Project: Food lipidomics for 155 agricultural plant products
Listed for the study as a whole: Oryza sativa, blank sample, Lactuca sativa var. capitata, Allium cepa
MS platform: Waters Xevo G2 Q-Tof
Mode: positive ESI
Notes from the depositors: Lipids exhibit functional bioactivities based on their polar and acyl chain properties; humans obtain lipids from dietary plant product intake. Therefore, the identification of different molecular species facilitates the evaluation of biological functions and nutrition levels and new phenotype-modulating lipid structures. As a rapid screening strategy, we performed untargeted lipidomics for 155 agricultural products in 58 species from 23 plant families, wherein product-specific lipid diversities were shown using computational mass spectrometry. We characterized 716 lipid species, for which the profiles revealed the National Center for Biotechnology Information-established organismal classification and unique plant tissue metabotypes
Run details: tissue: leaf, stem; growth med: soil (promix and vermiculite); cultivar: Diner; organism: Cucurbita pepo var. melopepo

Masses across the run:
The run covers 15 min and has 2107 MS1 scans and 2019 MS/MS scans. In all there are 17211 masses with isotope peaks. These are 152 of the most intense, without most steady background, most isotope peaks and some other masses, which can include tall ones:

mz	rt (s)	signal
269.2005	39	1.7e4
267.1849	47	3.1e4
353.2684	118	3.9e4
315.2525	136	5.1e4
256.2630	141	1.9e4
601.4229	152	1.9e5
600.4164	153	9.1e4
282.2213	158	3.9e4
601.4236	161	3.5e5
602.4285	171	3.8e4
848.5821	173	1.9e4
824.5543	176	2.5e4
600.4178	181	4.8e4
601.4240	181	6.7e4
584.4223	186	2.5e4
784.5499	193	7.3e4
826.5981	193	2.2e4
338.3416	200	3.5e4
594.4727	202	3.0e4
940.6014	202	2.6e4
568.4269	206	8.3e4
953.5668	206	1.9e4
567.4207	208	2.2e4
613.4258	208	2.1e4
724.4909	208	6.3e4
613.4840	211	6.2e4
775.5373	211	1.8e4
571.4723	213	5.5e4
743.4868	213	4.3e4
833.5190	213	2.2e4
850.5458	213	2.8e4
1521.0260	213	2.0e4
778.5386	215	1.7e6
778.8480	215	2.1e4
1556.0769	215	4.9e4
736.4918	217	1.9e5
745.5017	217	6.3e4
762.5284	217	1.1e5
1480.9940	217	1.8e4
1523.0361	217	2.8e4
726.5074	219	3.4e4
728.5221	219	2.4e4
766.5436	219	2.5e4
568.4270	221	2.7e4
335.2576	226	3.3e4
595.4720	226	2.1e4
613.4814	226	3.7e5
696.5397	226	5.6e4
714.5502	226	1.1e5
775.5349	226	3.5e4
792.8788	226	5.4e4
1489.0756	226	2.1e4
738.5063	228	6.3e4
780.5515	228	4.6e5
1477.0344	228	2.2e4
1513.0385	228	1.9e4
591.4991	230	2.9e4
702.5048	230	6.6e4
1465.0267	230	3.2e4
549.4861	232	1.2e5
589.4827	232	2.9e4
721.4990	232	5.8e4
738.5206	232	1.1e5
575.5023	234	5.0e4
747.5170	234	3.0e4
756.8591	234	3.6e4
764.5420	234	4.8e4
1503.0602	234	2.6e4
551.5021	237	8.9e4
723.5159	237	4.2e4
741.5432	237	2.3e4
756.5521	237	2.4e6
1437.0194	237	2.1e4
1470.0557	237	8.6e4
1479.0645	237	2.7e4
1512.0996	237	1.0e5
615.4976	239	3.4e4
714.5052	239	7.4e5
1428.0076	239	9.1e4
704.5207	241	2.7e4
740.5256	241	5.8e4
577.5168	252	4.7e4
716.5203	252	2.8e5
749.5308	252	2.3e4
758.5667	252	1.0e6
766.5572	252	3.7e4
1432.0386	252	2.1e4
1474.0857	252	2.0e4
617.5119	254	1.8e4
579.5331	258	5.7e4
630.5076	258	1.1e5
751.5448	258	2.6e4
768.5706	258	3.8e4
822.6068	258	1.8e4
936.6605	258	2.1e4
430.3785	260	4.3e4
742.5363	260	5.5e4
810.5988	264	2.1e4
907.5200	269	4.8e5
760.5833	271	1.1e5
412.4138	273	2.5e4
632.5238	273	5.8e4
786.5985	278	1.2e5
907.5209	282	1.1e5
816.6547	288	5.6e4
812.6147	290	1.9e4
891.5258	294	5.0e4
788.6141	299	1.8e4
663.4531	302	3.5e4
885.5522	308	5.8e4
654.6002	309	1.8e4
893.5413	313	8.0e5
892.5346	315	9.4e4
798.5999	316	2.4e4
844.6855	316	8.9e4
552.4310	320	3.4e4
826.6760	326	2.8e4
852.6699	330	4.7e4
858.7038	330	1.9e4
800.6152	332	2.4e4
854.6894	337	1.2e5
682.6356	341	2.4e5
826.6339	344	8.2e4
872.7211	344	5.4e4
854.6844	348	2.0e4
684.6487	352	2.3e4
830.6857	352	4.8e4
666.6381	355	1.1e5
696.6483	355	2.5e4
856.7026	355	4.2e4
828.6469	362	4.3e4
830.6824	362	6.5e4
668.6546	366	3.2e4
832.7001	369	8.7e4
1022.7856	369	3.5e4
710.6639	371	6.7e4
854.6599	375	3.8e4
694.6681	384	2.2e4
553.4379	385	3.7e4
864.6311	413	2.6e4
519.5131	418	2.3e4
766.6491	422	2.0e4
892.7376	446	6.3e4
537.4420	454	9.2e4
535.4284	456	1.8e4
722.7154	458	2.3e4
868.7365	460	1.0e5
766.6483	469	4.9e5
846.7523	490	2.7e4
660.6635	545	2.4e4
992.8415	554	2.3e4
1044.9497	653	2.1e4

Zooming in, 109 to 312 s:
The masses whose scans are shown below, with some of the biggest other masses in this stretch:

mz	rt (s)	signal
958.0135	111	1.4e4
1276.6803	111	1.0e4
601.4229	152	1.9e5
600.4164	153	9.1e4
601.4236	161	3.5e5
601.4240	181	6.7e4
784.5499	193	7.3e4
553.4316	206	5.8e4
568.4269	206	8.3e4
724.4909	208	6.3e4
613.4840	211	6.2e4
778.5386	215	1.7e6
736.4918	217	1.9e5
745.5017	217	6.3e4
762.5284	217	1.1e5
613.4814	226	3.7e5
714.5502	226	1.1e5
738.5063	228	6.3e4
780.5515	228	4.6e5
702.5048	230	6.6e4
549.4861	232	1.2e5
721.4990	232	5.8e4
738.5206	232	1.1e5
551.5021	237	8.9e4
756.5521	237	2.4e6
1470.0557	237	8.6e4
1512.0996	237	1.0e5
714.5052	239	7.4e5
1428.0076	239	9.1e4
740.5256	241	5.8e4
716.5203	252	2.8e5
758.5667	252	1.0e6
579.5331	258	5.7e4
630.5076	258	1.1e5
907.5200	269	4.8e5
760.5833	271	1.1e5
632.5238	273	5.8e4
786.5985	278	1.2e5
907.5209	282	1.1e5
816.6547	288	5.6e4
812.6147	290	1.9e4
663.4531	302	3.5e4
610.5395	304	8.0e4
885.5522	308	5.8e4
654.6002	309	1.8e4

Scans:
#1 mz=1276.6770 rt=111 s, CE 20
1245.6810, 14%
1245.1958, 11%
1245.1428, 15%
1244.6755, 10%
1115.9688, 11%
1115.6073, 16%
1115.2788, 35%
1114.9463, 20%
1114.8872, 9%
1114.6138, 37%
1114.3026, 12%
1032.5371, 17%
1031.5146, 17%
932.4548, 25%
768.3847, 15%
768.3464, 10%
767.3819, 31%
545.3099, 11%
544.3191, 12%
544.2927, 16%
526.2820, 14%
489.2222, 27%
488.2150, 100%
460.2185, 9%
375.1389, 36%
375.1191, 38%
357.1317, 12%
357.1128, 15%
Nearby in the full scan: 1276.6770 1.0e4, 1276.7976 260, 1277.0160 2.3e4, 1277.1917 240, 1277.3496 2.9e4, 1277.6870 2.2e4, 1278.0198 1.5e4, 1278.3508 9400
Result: Likely multiply charged ion. Another ion of the same compound would help confirm this. Confidence 0.90. The spectrum may be mixed.

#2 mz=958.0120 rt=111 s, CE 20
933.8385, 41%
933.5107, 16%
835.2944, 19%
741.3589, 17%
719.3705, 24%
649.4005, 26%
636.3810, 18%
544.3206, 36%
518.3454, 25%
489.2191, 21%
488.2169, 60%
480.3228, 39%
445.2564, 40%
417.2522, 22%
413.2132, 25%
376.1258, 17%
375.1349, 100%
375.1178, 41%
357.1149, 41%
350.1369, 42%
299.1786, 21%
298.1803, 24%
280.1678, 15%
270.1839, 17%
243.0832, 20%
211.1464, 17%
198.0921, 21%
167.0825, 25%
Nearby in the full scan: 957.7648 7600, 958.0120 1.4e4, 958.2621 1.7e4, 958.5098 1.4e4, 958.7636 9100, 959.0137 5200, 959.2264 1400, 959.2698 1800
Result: Likely multiply charged ion. Another ion of the same compound would help confirm this. Confidence 0.90. The spectrum may be mixed.

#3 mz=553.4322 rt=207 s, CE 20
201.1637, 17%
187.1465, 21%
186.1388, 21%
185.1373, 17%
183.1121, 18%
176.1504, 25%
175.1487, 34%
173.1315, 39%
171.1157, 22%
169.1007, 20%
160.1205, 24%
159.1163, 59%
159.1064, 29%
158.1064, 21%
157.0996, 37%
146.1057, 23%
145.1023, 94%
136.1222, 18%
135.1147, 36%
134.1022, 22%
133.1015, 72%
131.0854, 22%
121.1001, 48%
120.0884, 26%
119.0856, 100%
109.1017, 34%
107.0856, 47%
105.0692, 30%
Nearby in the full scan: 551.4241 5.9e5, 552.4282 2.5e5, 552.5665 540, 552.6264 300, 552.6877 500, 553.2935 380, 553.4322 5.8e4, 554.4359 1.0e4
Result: Best ion formula, uncertain: C40H55O+. The selected precursor is its M+2 isotope peak. Confidence 0.82.

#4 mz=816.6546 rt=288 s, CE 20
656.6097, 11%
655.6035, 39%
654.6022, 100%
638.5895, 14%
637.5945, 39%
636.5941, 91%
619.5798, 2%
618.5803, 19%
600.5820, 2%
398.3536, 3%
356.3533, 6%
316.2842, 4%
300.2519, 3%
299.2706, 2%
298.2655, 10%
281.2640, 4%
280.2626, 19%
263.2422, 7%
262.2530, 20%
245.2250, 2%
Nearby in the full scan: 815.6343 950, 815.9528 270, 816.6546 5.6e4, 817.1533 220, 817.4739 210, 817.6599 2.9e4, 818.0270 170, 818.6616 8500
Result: A weak lead: HexCer 40:1;O4, C46H89NO10, [M+H]+. Confidence 0.66.
Peaks: m/z 654.6022 C40H80NO5+ | m/z 638.5895 C43H76NO2+ | m/z 636.5941 C40H78NO4+ | m/z 618.5803 C40H76NO3+ | m/z 356.3533 C22H46NO2+ | m/z 280.2626 C18H34NO+ | m/z 262.2530 C18H32N+

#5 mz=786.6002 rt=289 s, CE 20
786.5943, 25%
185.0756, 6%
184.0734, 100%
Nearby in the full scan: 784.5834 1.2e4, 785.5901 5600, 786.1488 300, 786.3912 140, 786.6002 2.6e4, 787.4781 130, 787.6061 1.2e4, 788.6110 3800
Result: Best ion formula, uncertain: C44H85NO8P+. Confidence 0.89. Class: Glycerophospholipids.
Peaks: m/z 786.5943 C44H85NO8P+ (precursor) | m/z 184.0734 C5H15NO4P+

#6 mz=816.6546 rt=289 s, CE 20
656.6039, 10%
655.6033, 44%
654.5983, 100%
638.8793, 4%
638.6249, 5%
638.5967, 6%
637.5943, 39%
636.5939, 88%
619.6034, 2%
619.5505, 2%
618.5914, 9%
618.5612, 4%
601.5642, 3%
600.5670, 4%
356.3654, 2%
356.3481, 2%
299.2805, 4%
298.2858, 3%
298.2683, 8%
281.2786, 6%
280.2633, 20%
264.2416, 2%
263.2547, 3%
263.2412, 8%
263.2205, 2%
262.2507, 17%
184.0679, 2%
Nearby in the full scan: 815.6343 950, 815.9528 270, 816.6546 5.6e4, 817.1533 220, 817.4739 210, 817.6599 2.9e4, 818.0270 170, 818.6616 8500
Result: A weak lead: HexCer 40:1;O4, C46H89NO10, [M+H]+. Confidence 0.66.
Peaks: m/z 654.5983 C40H80NO5+ | m/z 638.6249 C44H80NO+ | m/z 636.5939 C40H78NO4+ | m/z 618.5914 C44H76N+ | m/z 280.2633 C18H34NO+ | m/z 262.2507 C18H32N+

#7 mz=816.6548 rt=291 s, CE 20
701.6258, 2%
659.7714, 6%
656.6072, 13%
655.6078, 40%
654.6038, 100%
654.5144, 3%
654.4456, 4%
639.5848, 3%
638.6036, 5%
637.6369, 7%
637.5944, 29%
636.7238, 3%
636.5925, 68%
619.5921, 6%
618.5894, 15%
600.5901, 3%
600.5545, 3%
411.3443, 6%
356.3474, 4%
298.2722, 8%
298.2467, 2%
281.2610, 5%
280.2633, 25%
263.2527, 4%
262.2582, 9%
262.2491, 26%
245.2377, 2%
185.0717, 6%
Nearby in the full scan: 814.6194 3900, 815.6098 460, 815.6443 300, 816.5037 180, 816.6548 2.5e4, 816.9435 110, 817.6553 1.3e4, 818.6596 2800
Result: A weak lead: HexCer 40:1;O4, C46H89NO10, [M+H]+. Confidence 0.64.
Peaks: m/z 654.6038 C40H80NO5+ | m/z 638.6036 C40H80NO4+ | m/z 636.5925 C40H78NO4+ | m/z 411.3443 C25H47O4+ | m/z 298.2722 C18H36NO2+ | m/z 280.2633 C18H34NO+

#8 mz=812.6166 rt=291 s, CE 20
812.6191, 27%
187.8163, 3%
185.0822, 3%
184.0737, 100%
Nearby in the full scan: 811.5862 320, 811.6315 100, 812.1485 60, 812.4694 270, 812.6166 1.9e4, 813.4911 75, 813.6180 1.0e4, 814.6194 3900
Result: Likely formula C46H86NO8P ([M+H]+, ion C46H87NO8P+). Confidence 0.81. Class: Glycerophospholipids.

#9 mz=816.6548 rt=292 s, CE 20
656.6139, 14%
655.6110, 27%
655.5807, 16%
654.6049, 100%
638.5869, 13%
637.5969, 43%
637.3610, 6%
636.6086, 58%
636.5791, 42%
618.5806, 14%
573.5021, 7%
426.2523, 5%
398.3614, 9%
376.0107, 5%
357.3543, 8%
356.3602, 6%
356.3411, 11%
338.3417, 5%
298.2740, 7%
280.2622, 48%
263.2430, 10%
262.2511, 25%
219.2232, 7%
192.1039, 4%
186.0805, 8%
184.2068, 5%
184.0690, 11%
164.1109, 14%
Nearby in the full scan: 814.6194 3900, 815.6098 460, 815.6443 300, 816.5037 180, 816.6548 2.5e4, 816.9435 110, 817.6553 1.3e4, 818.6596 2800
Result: Best ion formula, uncertain: C46H90NO10+. Confidence 0.65.
Peaks: m/z 656.6139 C40H82NO5+ | m/z 655.5807 C40H79O6+ | m/z 654.6049 C40H80NO5+ | m/z 638.5869 C43H76NO2+ | m/z 637.5969 C44H77O2+ | m/z 636.6086 C44H78NO+ | m/z 618.5806 C40H76NO3+ | m/z 426.2523 C22H36NO7+ | m/z 398.3614 C24H48NO3+ | m/z 357.3543 C26H45+ | m/z 338.3417 C22H44NO+ | m/z 298.2740 C18H36NO2+ | m/z 280.2622 C18H34NO+ | m/z 262.2511 C18H32N+ | m/z 192.1039 C11H14NO2+ | m/z 184.2068 C12H26N+

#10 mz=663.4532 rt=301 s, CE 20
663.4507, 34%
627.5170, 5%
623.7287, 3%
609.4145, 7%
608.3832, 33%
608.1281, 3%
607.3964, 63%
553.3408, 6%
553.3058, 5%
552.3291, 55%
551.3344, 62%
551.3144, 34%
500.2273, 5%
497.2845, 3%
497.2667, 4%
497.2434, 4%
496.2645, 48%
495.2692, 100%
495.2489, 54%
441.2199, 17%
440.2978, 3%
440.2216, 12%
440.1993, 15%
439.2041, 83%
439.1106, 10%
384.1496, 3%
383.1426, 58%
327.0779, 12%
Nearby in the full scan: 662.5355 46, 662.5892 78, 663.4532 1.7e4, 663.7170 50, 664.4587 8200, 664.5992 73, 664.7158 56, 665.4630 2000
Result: Likely Tris(2,4-di-tert-butylphenyl)phosphate, CC(C)(C)c1ccc(OP(=O)(Oc2ccc(C(C)(C)C)cc2C(C)(C)C)Oc2ccc(C(C)(C)C)cc2C(C)(C)C)c(C(C)(C)C)c1 (C42H63O4P, [M+H]+). Confidence 0.81. Class: Organic phosphoric acids and derivatives.
Ranked candidates for C42H63O4P [M+H]+: 81% Tris(2,4-di-tert-butylphenyl)phosphate, CC(C)(C)c1ccc(OP(=O)(Oc2ccc(C(C)(C)C)cc2C(C)(C)C)Oc2ccc(C(C)(C)C)cc2C(C)(C)C)c(C(C)(C)C)c1 | 19% other
Peaks: m/z 663.4507 C42H64O4P+ (precursor) | m/z 607.3964 C38H56O4P+ | m/z 553.3408 C34H50O4P+ | m/z 551.3344 C34H48O4P+ | m/z 495.2692 C30H40O4P+ | m/z 441.2199 C26H34O4P+ | m/z 439.2041 C26H32O4P+ | m/z 383.1426 C22H24O4P+

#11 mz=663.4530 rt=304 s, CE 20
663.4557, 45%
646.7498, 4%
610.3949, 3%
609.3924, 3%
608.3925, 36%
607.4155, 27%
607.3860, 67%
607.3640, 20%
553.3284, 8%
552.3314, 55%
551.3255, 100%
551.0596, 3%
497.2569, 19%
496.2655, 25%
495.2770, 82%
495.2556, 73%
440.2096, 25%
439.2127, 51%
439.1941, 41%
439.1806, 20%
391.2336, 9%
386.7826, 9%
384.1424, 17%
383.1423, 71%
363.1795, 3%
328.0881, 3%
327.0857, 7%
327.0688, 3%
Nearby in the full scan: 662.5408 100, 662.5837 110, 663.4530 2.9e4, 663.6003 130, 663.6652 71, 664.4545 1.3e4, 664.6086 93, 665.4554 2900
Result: Likely Tris(2,4-di-tert-butylphenyl)phosphate, CC(C)(C)c1ccc(OP(=O)(Oc2ccc(C(C)(C)C)cc2C(C)(C)C)Oc2ccc(C(C)(C)C)cc2C(C)(C)C)c(C(C)(C)C)c1 (C42H63O4P, [M+H]+).

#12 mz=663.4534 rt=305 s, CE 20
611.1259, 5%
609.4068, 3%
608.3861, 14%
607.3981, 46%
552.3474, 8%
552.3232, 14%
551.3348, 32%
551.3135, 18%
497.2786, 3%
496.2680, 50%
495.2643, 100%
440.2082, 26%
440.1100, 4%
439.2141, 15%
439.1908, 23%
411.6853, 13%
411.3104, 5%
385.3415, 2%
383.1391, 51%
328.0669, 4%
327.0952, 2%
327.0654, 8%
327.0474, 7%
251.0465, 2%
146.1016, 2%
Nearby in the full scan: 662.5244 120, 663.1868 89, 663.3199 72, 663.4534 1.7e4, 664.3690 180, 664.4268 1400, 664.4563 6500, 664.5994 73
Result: Tentatively Tris(2,4-di-tert-butylphenyl)phosphate, CC(C)(C)c1ccc(OP(=O)(Oc2ccc(C(C)(C)C)cc2C(C)(C)C)Oc2ccc(C(C)(C)C)cc2C(C)(C)C)c(C(C)(C)C)c1 (C42H63O4P, [M+H]+). A better scan would help confirm this. Confidence 0.67.
Ranked candidates for C42H63O4P [M+H]+: 67% Tris(2,4-di-tert-butylphenyl)phosphate, CC(C)(C)c1ccc(OP(=O)(Oc2ccc(C(C)(C)C)cc2C(C)(C)C)Oc2ccc(C(C)(C)C)cc2C(C)(C)C)c(C(C)(C)C)c1 | 4% tris(2,6-ditert-butylphenyl) phosphate, CC(C)(C)c1cccc(C(C)(C)C)c1OP(=O)(Oc1c(C(C)(C)C)cccc1C(C)(C)C)Oc1c(C(C)(C)C)cccc1C(C)(C)C | 29% other
Peaks: m/z 551.3348 C34H48O4P+ | m/z 495.2643 C30H40O4P+ | m/z 383.1391 C22H24O4P+

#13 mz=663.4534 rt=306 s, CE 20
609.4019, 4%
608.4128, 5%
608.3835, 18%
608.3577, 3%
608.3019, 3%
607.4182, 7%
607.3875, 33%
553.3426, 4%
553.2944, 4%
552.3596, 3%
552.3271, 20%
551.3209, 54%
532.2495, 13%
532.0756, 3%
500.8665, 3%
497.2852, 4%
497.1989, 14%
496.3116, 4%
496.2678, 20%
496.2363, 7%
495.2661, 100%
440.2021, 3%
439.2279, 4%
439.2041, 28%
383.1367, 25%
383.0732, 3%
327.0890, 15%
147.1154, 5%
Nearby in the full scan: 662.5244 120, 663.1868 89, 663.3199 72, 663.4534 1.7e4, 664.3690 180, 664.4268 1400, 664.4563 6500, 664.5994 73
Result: Likely Tris(2,4-di-tert-butylphenyl)phosphate, CC(C)(C)c1ccc(OP(=O)(Oc2ccc(C(C)(C)C)cc2C(C)(C)C)Oc2ccc(C(C)(C)C)cc2C(C)(C)C)c(C(C)(C)C)c1 (C42H63O4P, [M+H]+). Confidence 0.80. Class: Organic phosphoric acids and derivatives.
Ranked candidates for C42H63O4P [M+H]+: 80% Tris(2,4-di-tert-butylphenyl)phosphate, CC(C)(C)c1ccc(OP(=O)(Oc2ccc(C(C)(C)C)cc2C(C)(C)C)Oc2ccc(C(C)(C)C)cc2C(C)(C)C)c(C(C)(C)C)c1 | 20% other
Peaks: m/z 607.3875 C38H56O4P+ | m/z 495.2661 C30H40O4P+ | m/z 439.2041 C26H32O4P+ | m/z 383.1367 C22H24O4P+ | m/z 147.1154 C11H15+

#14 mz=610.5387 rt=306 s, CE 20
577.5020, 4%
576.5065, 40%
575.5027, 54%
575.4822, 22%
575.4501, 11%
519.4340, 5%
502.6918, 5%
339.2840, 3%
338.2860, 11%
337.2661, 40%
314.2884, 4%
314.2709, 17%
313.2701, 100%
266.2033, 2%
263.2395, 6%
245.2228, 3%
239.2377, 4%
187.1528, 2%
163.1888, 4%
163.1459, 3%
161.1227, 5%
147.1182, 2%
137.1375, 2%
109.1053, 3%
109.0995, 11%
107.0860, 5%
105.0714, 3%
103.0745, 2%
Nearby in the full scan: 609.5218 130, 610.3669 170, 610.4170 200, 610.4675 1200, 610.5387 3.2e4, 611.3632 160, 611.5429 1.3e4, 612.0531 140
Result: Composition C37H72NO5+; not identified further. A better scan would help confirm this. Much of the strong signal is not assigned to this ion.

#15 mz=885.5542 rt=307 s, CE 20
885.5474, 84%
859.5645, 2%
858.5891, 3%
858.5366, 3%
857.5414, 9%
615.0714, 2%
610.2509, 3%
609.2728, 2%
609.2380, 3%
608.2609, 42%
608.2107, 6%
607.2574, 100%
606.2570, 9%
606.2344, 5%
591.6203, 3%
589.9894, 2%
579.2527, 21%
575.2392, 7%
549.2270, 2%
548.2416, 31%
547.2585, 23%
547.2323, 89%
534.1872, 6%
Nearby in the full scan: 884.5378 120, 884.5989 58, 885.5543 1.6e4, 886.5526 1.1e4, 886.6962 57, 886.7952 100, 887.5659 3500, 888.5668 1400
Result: Likely formula C55H72N4O6 ([M+H]+, ion C55H73N4O6+). Confidence 0.86. Class: Tetrapyrroles and derivatives.
Peaks: m/z 885.5474 C55H73N4O6+ (precursor) | m/z 607.2574 C35H35N4O6+ | m/z 606.2570 C36H36N3O6+ | m/z 579.2527 C35H35N2O6+ | m/z 575.2392 C37H35O6+ | m/z 548.2416 C35H34NO5+ | m/z 547.2323 C33H31N4O4+ | m/z 534.1872 C33H28NO6+

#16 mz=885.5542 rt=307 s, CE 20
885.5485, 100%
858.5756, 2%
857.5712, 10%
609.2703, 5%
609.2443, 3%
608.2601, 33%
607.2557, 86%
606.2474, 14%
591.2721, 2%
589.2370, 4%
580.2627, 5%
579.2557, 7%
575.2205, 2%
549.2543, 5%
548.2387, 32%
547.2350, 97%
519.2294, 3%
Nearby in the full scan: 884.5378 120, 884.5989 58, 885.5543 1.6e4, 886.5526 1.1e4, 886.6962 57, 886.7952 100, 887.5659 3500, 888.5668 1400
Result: Likely formula C55H72N4O6 ([M+H]+, ion C55H73N4O6+). Confidence 0.89. Class: Tetrapyrroles and derivatives.
Peaks: m/z 885.5485 C55H73N4O6+ (precursor) | m/z 609.2703 C35H37N4O6+ | m/z 607.2557 C35H35N4O6+ | m/z 579.2557 C34H35N4O5+ | m/z 549.2543 C33H33N4O4+ | m/z 547.2350 C33H31N4O4+

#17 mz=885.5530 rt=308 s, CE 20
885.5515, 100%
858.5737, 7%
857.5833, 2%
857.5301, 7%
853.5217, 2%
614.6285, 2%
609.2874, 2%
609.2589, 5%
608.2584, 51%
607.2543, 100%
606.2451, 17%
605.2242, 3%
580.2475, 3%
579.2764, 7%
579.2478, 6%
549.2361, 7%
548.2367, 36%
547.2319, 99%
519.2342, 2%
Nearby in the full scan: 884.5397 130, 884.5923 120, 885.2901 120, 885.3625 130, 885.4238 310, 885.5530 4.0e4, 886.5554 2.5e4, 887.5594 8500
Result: Likely formula C55H72N4O6 ([M+H]+, ion C55H73N4O6+). Confidence 0.88. Class: Tetrapyrroles and derivatives.
Peaks: m/z 885.5515 C55H73N4O6+ (precursor) | m/z 607.2543 C35H35N4O6+ | m/z 579.2764 C37H39O6+ | m/z 579.2478 C35H35N2O6+ | m/z 547.2319 C33H31N4O4+

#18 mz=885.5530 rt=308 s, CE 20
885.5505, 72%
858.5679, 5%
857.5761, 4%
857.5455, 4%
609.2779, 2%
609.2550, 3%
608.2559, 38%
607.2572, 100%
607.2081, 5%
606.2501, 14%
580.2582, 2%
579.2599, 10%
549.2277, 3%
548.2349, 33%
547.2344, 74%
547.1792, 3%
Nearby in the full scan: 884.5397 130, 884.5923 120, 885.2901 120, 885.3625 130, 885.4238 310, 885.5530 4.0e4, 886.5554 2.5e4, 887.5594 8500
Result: Likely formula C55H72N4O6 ([M+H]+, ion C55H73N4O6+). Confidence 0.89.
Peaks: m/z 885.5505 C55H73N4O6+ (precursor) | m/z 607.2572 C35H35N4O6+ | m/z 579.2599 C34H35N4O5+ | m/z 547.2344 C33H31N4O4+

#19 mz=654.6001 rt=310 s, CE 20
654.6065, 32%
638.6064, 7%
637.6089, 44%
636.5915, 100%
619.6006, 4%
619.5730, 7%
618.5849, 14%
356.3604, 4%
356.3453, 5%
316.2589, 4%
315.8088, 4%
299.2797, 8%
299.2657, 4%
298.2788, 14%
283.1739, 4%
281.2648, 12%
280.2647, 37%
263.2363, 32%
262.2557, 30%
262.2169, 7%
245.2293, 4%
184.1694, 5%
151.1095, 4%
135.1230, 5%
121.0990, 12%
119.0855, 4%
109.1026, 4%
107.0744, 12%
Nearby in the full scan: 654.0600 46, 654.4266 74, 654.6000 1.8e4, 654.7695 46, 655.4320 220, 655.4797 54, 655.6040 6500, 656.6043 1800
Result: Likely formula C40H79NO5 ([M+H]+, ion C40H80NO5+). A better scan would help confirm this. Confidence 0.91.
Peaks: m/z 654.6065 C40H80NO5+ (precursor) | m/z 636.5915 C40H78NO4+ | m/z 619.5730 C40H75O4+ | m/z 618.5849 C40H76NO3+ | m/z 280.2647 C18H34NO+ | m/z 263.2363 C18H31O+ | m/z 262.2557 C18H32N+ | m/z 262.2169 C17H28NO+ | m/z 184.1694 C11H22NO+ | m/z 119.0855 C9H11+

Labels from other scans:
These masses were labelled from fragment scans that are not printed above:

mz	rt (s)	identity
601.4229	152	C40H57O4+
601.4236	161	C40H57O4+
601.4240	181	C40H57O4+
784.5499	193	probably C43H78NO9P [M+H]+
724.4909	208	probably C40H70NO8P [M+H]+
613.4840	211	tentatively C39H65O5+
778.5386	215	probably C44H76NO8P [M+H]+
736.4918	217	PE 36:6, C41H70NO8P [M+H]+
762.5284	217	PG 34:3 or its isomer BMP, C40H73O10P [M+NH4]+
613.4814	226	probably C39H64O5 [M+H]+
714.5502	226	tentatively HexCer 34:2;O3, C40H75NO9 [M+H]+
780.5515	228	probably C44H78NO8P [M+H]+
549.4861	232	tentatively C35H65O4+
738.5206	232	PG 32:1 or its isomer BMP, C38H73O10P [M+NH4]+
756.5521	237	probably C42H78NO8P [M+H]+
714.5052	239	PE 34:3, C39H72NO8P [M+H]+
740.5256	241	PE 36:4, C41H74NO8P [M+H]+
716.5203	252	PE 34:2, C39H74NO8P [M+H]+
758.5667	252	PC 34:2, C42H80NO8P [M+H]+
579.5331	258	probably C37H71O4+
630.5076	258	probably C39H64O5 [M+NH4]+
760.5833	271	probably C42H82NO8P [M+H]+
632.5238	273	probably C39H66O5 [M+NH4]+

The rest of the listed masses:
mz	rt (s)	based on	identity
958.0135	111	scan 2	probably a multiply charged ion
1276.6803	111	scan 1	probably a multiply charged ion
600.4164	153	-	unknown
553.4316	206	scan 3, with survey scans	probably an isotope peak of 551.4238
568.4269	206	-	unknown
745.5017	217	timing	probably [M+H]+ of the molecule that gives 762.5284 (PG 34:3 or its isomer BMP)
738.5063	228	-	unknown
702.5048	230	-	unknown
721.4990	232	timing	probably [M+H]+ of the molecule that gives 738.5206 (PG 32:1 or its isomer BMP)
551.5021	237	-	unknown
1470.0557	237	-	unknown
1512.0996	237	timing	probably [2M+H]+ of the molecule that gives 756.5521 (C42H78NO8P)
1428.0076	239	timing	probably [2M+H]+ of the molecule that gives 714.5052 (PE 34:3)
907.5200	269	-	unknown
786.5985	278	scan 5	tentatively C44H85NO8P+
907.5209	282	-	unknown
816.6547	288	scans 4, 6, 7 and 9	tentatively HexCer 40:1;O4, C46H89NO10 [M+H]+
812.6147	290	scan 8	probably C46H86NO8P [M+H]+
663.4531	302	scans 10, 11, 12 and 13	likely Tris(2,4-di-tert-butylphenyl)phosphate, C42H63O4P [M+H]+, usually a lab contaminant
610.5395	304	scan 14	probably C37H72NO5+ (the spectrum may be mixed)
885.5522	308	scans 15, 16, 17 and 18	probably C55H72N4O6 [M+H]+
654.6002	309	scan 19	probably C40H79NO5 [M+H]+

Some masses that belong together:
- At 217 s, 2 masses probably come from one molecule, PG 34:3 or its isomer BMP (C40H73O10P): 762.5284 [M+NH4]+ and 745.5017 [M+H]+.
- At 232 s, 2 masses probably come from one molecule, PG 32:1 or its isomer BMP (C38H73O10P): 738.5206 [M+NH4]+ and 721.4990 [M+H]+.
- At 237 s, 2 masses probably come from one molecule, C42H78NO8P: 756.5521 [M+H]+ and 1512.0996 [2M+H]+.
- At 239 s, 2 masses probably come from one molecule, PE 34:3 (C39H72NO8P): 714.5052 [M+H]+ and 1428.0076 [2M+H]+.